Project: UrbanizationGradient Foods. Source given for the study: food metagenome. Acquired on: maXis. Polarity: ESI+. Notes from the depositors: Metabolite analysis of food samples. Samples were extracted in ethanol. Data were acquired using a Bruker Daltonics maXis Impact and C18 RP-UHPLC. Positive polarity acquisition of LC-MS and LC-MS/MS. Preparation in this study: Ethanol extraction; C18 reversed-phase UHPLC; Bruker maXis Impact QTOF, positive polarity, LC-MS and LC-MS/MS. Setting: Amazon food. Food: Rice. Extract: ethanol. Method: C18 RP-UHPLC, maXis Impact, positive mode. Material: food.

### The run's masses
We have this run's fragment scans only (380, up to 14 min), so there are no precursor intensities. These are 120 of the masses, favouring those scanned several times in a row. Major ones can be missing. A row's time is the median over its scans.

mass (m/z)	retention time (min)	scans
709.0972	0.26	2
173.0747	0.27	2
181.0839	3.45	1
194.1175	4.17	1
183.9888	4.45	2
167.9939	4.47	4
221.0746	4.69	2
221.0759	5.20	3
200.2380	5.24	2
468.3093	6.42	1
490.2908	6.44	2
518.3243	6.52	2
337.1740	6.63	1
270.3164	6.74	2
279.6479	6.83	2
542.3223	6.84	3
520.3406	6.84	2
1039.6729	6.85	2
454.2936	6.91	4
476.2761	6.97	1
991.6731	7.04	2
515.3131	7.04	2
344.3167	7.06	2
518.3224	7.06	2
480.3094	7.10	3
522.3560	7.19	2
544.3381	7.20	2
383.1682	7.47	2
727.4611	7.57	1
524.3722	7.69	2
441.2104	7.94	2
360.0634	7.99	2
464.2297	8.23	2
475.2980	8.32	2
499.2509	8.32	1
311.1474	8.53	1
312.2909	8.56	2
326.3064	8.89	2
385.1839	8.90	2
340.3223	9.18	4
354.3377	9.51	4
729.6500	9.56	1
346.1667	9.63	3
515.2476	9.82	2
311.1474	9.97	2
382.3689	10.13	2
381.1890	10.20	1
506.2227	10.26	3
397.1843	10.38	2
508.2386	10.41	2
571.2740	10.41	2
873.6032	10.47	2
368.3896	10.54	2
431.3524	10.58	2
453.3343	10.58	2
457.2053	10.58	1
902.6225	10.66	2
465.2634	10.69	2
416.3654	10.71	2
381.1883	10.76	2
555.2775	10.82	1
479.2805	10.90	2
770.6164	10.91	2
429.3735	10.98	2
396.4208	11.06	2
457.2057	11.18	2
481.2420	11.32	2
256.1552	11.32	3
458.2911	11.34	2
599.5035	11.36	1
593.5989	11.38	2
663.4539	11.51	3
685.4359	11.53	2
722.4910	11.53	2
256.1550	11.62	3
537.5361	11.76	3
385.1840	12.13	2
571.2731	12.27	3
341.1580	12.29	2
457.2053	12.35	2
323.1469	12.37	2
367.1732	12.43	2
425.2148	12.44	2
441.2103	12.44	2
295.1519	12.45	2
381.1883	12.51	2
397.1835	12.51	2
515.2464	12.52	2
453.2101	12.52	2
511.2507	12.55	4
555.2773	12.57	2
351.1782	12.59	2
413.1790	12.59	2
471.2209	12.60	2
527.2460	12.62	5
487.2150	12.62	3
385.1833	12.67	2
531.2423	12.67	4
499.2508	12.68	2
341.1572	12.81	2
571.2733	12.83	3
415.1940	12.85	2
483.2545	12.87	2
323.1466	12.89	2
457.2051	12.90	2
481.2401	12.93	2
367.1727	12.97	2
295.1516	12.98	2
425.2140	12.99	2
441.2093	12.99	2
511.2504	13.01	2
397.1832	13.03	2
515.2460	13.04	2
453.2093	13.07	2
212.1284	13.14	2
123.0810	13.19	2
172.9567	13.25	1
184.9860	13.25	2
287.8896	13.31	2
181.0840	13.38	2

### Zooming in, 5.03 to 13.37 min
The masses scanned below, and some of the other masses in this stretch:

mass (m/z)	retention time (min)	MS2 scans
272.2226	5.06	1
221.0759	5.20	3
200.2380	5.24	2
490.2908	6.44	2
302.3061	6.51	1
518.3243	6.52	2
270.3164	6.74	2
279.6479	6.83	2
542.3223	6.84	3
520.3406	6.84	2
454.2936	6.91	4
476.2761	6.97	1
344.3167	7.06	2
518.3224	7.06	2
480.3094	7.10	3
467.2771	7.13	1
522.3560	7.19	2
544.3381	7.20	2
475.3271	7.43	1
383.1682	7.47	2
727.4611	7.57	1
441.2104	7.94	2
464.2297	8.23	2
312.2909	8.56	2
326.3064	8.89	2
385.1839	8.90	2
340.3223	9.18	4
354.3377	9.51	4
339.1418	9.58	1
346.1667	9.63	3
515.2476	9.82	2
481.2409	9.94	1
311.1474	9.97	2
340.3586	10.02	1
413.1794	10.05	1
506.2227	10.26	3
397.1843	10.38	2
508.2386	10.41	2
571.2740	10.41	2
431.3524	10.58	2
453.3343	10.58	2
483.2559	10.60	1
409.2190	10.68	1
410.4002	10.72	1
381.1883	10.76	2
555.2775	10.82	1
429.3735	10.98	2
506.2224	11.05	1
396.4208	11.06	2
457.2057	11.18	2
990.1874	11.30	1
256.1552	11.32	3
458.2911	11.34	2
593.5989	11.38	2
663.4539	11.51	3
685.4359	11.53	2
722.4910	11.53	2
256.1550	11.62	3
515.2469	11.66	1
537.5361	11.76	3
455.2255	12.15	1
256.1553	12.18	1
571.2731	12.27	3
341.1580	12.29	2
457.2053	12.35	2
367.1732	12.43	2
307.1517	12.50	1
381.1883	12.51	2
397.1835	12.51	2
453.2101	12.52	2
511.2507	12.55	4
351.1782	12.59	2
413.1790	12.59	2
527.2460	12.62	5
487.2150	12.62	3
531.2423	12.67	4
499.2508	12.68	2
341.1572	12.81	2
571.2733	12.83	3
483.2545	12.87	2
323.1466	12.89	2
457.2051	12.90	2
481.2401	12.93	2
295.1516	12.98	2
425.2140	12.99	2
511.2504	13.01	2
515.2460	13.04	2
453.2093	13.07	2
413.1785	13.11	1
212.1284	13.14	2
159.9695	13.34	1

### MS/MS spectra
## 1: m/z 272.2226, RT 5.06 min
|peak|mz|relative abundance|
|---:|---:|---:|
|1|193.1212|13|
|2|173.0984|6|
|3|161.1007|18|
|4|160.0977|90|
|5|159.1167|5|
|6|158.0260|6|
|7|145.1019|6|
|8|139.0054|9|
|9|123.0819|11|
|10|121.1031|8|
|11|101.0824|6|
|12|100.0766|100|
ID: Tentative formulas, best first: C15H30NO3+ 0.77. If right, neutral C15H29NO3, [M+H]+. Under C15H30NO3+: fragment formulas: 160.0977 C7H14NO3+, 145.1019 C11H13+, 100.0766 C5H10NO+. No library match.

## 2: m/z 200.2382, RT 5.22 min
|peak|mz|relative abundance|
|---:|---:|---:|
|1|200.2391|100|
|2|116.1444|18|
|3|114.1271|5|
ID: Ion formula C13H30N+; adduct and structure open. Estimated probability 1.00. Class: Organonitrogen compounds.
Peaks: 200.2391 precursor; 116.1444 C7H18N+ (loss of C6H12)

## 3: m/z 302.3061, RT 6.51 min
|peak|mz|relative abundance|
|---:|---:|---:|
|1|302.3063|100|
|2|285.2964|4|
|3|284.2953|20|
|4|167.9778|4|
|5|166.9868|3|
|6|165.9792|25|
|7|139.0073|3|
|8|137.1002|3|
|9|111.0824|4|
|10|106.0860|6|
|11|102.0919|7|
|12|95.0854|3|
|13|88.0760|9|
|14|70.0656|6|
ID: Tentative composition C18H40NO2+. This scan alone may not settle the call.

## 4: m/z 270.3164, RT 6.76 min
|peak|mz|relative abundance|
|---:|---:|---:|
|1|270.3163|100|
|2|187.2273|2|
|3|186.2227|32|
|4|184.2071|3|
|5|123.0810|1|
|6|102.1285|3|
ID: Ion formula C18H40N+; adduct and structure open. Estimated probability 0.96. Class: Organonitrogen compounds. This scan alone may not settle the call.
Peaks: 270.3163 precursor; 186.2227 C12H28N+ (loss of C6H12); 184.2071 C12H26N+ (loss of C6H14); 102.1285 C6H16N+ (loss of C12H24)

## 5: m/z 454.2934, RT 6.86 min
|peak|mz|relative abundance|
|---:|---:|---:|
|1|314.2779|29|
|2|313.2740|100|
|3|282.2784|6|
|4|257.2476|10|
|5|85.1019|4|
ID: LPE 16:0, C21H44NO7P, [M+H]+; lysophosphatidylethanolamine by its class-specific fragments. The spectrum gives chain length, not branching or attachment site.
Peaks: 85.1019 C6H13+

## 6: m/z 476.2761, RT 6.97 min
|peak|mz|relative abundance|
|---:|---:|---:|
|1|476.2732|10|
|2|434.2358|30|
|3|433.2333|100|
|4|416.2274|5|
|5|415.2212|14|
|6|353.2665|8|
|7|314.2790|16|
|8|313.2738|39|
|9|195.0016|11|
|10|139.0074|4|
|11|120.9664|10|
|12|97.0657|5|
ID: Comes out with scan 5, and together they fit one molecule, C21H44NO7P, as [M+H]+ there and [M+Na]+ here. That would make the ion C21H44NNaO7P+.

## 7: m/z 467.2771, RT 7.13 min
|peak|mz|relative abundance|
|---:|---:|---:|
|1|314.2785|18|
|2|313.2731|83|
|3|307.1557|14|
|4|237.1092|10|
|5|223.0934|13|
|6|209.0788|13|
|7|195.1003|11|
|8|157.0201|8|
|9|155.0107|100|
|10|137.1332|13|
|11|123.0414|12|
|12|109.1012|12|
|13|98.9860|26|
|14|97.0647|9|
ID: Tentative composition C22H44O8P+.

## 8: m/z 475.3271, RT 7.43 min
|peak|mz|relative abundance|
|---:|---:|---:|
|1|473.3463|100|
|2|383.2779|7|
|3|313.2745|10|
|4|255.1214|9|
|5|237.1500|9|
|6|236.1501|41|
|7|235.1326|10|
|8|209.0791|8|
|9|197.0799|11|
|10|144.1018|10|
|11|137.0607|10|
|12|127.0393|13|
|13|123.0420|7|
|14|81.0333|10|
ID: Mass differences fit C6H10O5 to 313.2745. By mass alone: 127.0393 C6H7O3+. Formula: undetermined. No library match.

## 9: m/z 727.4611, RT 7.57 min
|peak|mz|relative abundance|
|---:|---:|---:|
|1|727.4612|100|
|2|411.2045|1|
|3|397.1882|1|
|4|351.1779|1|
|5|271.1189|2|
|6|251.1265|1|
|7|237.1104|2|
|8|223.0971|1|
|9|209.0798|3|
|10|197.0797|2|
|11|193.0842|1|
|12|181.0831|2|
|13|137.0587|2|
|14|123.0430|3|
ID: Tentatively CCCCCCCCCc1ccc(OCCOCCOCCOCCOCCOCCOCCOCCOCCOCCOCCO)cc1 (C37H68O12, [M+Na]+). Another ion of the same compound would help confirm this. Estimated probability 0.59.
Peaks: 727.4612 precursor; 397.1882 C20H29O8+; 271.1189 C13H19O6+; 251.1265 C12H20NaO4+; 223.0971 C12H15O4+; 193.0842 C9H14NaO3+

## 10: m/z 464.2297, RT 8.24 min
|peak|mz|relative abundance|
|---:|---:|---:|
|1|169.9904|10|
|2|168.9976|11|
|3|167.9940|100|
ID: Likely siloxane background ion. This scan alone may not settle the call. Estimated probability 0.93.

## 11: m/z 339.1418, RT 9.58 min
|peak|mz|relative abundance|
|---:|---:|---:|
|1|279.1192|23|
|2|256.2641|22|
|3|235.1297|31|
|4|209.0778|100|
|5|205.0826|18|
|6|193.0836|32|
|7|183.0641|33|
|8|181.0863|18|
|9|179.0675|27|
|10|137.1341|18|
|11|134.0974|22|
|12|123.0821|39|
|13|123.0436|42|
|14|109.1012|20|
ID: Tentative composition C15H24NaO7+. This spectrum alone may not be enough to confirm it.

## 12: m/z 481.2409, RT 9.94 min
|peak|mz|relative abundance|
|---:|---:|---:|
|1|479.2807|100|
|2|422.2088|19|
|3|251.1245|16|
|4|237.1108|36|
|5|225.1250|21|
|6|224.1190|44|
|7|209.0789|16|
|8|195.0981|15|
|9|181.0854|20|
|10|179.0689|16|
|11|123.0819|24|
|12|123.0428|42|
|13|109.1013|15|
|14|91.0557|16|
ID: By mass alone: 109.1013 C8H13+. Formula: undetermined. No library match.

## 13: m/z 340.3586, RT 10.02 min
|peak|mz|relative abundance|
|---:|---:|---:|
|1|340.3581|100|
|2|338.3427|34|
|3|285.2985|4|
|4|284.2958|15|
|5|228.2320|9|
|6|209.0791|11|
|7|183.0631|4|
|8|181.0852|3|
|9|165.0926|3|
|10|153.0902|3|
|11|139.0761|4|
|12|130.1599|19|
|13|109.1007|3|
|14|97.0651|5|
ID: Ion C22H46NO+, likely [M+H]+ of C22H45NO; structure open.

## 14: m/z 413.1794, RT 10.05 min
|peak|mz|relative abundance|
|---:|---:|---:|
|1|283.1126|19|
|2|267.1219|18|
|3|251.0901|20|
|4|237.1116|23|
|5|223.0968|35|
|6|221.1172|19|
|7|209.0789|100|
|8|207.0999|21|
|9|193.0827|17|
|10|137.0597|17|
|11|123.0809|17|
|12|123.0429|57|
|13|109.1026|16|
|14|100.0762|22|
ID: Ion C18H30NaO9+, likely [M+Na]+ of C18H30O9; structure open. Estimated probability 0.78.
Peaks: 267.1219 C12H20NaO5+ (loss of C6H10O4); 251.0901 C11H16NaO5+ (loss of C7H14O4); 223.0968 C12H15O4+; 207.0999 C10H16NaO3+; 109.1026 C8H13+

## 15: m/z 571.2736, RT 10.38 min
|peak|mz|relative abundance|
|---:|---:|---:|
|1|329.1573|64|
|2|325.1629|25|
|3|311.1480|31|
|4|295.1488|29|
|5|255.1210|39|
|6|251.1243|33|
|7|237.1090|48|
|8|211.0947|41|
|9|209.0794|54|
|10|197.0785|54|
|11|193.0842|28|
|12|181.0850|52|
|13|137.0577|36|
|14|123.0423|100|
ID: Formula: undetermined. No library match.

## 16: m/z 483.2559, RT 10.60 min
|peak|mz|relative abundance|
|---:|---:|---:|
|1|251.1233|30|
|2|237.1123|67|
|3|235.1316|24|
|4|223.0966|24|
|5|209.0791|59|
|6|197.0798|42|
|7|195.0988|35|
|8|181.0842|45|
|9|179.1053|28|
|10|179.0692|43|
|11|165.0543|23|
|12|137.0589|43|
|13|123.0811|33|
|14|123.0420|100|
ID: Formula: undetermined. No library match.

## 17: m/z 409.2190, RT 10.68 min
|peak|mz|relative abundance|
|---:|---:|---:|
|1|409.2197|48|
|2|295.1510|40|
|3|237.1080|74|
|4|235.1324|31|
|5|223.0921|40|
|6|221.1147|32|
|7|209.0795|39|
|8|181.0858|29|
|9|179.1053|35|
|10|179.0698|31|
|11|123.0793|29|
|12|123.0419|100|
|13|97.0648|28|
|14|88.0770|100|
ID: Formula: undetermined. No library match.

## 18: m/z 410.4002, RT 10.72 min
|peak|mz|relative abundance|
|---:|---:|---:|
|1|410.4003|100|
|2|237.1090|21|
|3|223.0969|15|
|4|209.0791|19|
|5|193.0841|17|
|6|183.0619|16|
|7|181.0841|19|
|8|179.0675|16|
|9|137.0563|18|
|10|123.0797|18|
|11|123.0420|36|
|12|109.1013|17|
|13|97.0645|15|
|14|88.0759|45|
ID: By mass alone: 88.0759 C4H10NO+. Formula: undetermined. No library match.

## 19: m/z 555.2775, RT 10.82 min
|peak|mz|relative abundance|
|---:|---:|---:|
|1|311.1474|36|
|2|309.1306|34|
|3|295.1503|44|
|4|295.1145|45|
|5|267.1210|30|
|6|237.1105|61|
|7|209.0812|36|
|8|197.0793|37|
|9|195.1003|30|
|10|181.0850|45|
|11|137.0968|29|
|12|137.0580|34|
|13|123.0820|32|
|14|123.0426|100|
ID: By mass alone: 137.0968 C9H13O+. Formula: undetermined. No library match.

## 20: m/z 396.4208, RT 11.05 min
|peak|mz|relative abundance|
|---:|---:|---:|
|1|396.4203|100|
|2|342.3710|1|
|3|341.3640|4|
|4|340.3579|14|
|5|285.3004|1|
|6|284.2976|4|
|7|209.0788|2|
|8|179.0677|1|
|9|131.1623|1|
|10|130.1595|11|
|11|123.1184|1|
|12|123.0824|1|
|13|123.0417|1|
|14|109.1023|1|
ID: Tentative composition C26H54NO+. This scan alone may not settle the call.

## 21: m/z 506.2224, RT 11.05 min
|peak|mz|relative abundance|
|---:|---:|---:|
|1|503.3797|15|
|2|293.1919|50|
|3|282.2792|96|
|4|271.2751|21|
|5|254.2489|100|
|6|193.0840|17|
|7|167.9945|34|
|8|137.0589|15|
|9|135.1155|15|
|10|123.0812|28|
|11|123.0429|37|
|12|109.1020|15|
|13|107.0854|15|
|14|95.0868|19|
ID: By mass alone: 109.1020 C8H13+. Formula: undetermined. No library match.

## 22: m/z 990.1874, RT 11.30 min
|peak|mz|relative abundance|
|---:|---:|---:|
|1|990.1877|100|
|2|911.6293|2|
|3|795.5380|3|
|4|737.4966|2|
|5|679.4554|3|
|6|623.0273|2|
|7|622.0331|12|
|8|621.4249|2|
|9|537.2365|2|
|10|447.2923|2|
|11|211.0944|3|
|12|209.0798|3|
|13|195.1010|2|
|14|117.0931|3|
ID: Formula: undetermined. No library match.

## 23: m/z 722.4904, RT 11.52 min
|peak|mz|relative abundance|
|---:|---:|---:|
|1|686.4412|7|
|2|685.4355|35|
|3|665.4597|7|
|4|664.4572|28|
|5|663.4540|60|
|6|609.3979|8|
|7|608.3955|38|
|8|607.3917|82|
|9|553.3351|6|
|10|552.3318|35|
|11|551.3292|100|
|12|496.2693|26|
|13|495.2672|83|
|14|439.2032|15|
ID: Tentative formulas, best first: C46H64N3O4+ 0.14. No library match.

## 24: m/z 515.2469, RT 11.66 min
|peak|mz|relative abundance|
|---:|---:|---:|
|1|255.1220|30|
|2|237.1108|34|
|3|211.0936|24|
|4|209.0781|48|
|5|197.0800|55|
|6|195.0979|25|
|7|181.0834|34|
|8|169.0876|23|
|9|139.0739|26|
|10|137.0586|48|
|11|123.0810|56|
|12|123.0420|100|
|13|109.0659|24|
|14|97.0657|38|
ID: Tentative composition C21H35N6O9+. This spectrum alone may not be enough to confirm it. Estimated probability 0.74.
Peaks: 255.1220 C9H15N6O3+; 211.0936 C6H15N2O6+; 169.0876 C9H13O3+; 109.0659 C7H9O+; 97.0657 C6H9O+

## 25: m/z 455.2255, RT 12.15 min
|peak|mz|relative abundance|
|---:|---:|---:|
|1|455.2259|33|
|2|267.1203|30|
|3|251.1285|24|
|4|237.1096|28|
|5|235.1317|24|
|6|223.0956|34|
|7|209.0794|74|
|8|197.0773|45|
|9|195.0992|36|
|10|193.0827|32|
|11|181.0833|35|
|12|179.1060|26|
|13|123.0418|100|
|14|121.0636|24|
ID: Tentative composition C21H36NaO9+. This spectrum alone may not be enough to confirm it. Estimated probability 0.71.
Peaks: 455.2259 precursor; 251.1285 C14H19O4+; 235.1317 C12H20NaO3+; 223.0956 C10H16NaO4+; 179.1060 C9H16NaO2+; 121.0636 C6H10NaO+

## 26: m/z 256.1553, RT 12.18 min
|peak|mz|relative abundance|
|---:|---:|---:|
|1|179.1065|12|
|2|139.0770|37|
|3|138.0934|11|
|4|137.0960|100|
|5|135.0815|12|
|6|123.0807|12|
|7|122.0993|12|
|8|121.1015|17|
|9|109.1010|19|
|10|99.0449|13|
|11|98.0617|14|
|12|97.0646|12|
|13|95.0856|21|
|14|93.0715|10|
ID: Tentative composition C13H22NO4+. This scan alone may not settle the call. Estimated probability 0.88.
Peaks: 139.0770 C8H11O2+ (loss of C5H11NO2); 137.0960 C9H13O+ (loss of C4H9NO3); 135.0815 C9H11O+ (loss of C4H11NO3); 121.1015 C9H13+ (loss of C4H9NO4); 109.1010 C8H13+ (loss of C5H9NO4); 99.0449 C5H7O2+ (loss of C8H15NO2); 97.0646 C6H9O+ (loss of C7H13NO3); 95.0856 C7H11+ (loss of C6H11NO4)

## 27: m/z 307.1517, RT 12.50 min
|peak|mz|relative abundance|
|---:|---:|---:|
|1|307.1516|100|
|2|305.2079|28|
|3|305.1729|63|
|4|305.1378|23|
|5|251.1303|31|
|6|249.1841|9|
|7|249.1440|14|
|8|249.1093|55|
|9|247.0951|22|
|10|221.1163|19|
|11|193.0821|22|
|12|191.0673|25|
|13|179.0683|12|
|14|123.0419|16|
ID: Tentative composition C15H24NaO5+. This spectrum alone may not be enough to confirm it.

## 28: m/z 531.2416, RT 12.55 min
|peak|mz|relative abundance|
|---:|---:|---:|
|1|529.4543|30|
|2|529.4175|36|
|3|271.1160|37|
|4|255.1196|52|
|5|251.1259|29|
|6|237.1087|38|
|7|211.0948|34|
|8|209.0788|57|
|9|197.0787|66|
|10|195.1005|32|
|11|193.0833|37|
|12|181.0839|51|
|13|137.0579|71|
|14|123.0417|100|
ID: Formula: undetermined. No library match.

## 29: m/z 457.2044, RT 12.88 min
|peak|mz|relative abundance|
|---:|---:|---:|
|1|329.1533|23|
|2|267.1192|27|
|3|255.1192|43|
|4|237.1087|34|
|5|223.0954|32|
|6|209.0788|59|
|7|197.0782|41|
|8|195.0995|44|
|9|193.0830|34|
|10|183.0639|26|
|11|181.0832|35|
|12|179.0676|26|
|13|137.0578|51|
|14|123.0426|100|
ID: Tentative composition C20H34NaO10+. This scan alone may not settle the call.

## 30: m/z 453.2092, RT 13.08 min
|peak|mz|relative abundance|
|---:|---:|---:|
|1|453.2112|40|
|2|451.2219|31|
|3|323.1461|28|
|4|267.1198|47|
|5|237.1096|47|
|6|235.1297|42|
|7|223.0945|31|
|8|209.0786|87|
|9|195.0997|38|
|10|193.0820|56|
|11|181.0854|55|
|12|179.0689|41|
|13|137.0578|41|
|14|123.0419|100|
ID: Formula: undetermined. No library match.

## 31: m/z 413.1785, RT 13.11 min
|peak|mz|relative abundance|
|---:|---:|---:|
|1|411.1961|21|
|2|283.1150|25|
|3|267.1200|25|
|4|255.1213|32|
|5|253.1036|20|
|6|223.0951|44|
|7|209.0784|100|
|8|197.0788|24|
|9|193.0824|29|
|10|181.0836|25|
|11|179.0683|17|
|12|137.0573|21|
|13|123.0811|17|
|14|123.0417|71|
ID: Ion C18H30NaO9+, likely [M+Na]+ of C18H30O9; structure open.

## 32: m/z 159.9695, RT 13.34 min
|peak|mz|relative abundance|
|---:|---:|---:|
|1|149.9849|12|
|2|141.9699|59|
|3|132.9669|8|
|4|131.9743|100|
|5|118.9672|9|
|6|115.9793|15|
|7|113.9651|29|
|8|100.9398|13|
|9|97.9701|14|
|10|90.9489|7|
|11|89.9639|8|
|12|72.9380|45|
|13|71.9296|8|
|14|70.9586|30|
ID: Likely inorganic or metal-containing ion. Estimated probability 0.65.

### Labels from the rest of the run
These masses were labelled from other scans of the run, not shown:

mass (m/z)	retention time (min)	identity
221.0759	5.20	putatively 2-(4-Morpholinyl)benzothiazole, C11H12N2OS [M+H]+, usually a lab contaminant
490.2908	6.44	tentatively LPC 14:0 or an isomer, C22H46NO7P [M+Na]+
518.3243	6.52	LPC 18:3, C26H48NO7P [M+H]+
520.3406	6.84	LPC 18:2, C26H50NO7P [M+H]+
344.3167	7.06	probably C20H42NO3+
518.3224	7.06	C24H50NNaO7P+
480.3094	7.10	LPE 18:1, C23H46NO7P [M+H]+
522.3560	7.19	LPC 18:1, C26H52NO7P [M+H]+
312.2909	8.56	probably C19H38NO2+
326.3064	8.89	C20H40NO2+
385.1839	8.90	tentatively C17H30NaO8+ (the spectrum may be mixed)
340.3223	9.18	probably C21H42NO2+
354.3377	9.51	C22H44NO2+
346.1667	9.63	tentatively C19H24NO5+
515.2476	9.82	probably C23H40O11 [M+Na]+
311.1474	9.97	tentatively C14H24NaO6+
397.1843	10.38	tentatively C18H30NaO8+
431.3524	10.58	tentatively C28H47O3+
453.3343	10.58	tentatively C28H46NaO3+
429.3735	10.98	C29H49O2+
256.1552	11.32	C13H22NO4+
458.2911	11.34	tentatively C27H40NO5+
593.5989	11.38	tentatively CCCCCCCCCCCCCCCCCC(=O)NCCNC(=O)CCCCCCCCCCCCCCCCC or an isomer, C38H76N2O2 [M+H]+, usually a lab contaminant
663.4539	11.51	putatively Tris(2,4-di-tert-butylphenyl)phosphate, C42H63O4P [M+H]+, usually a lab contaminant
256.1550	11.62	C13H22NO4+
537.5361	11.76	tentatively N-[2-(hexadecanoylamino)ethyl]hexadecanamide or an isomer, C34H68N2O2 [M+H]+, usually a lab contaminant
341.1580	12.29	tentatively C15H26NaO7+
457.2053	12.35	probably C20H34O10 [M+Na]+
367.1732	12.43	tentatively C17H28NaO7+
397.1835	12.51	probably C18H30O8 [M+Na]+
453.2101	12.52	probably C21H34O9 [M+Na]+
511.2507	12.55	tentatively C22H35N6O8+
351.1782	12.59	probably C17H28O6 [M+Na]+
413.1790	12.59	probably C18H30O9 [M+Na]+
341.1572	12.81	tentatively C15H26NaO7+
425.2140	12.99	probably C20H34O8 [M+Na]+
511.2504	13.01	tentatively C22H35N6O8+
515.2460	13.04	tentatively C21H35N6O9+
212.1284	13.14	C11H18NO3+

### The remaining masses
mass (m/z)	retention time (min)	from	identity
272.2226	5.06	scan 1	unknown
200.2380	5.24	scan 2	C13H30N+
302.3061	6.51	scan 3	tentatively C18H40NO2+
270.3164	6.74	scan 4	probably C18H40N+
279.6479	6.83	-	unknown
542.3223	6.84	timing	probably [M+Na]+ of the molecule that gives 520.3406 (LPC 18:2)
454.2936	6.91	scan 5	LPE 16:0, C21H44NO7P [M+H]+
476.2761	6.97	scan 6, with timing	probably [M+Na]+ of the molecule that gives 454.2936 (LPE 16:0)
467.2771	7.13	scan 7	tentatively C22H44O8P+
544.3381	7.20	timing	probably [M+Na]+ of the molecule that gives 522.3560 (LPC 18:1)
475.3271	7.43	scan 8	unknown
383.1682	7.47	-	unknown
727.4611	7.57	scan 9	tentatively CCCCCCCCCc1ccc(OCCOCCOCCOCCOCCOCCOCCOCCOCCOCCOCCO)cc1, C37H68O12 [M+Na]+, usually a lab contaminant
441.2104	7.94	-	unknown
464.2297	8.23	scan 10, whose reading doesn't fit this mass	unknown
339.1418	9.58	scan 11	tentatively C15H24NaO7+
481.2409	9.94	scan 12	unknown
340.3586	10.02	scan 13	probably C22H45NO [M+H]+
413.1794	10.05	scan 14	probably C18H30O9 [M+Na]+
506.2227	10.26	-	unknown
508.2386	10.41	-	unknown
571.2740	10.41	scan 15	unknown
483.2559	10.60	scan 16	unknown
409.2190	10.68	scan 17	unknown
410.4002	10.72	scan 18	unknown
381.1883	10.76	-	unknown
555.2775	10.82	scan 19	unknown
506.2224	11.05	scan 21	unknown
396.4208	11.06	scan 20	tentatively C26H54NO+
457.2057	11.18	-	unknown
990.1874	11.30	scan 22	unknown
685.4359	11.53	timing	probably [M+Na]+ of the molecule that gives 663.4539 (putatively Tris(2,4-di-tert-butylphenyl)phosphate), usually a lab contaminant
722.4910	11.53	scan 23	unknown
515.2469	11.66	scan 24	tentatively C21H35N6O9+
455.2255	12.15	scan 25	tentatively C21H36NaO9+
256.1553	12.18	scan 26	tentatively C13H22NO4+
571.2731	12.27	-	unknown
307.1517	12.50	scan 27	tentatively C15H24NaO5+
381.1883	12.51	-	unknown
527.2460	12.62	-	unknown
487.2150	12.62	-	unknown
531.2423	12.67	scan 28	unknown
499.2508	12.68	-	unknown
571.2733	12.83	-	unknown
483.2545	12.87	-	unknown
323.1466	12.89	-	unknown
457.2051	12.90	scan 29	tentatively C20H34NaO10+
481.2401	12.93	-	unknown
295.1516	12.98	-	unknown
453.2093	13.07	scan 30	unknown
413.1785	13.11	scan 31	probably C18H30O9 [M+Na]+
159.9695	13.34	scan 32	probably an inorganic or metal-containing ion

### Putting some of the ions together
- At 6.84 min, 2 masses probably come from one molecule, LPC 18:2 (C26H50NO7P): 520.3406 [M+H]+ and 542.3223 [M+Na]+.
- At 6.91 min, 2 masses probably come from one molecule, LPE 16:0 (C21H44NO7P): 454.2936 [M+H]+ and 476.2761 [M+Na]+.
- At 7.19 min, 2 masses probably come from one molecule, LPC 18:1 (C26H52NO7P): 522.3560 [M+H]+ and 544.3381 [M+Na]+.
- At 11.51 min, 2 masses probably come from one molecule, putatively Tris(2,4-di-tert-butylphenyl)phosphate (C42H63O4P), usually a lab contaminant: 663.4539 [M+H]+ and 685.4359 [M+Na]+.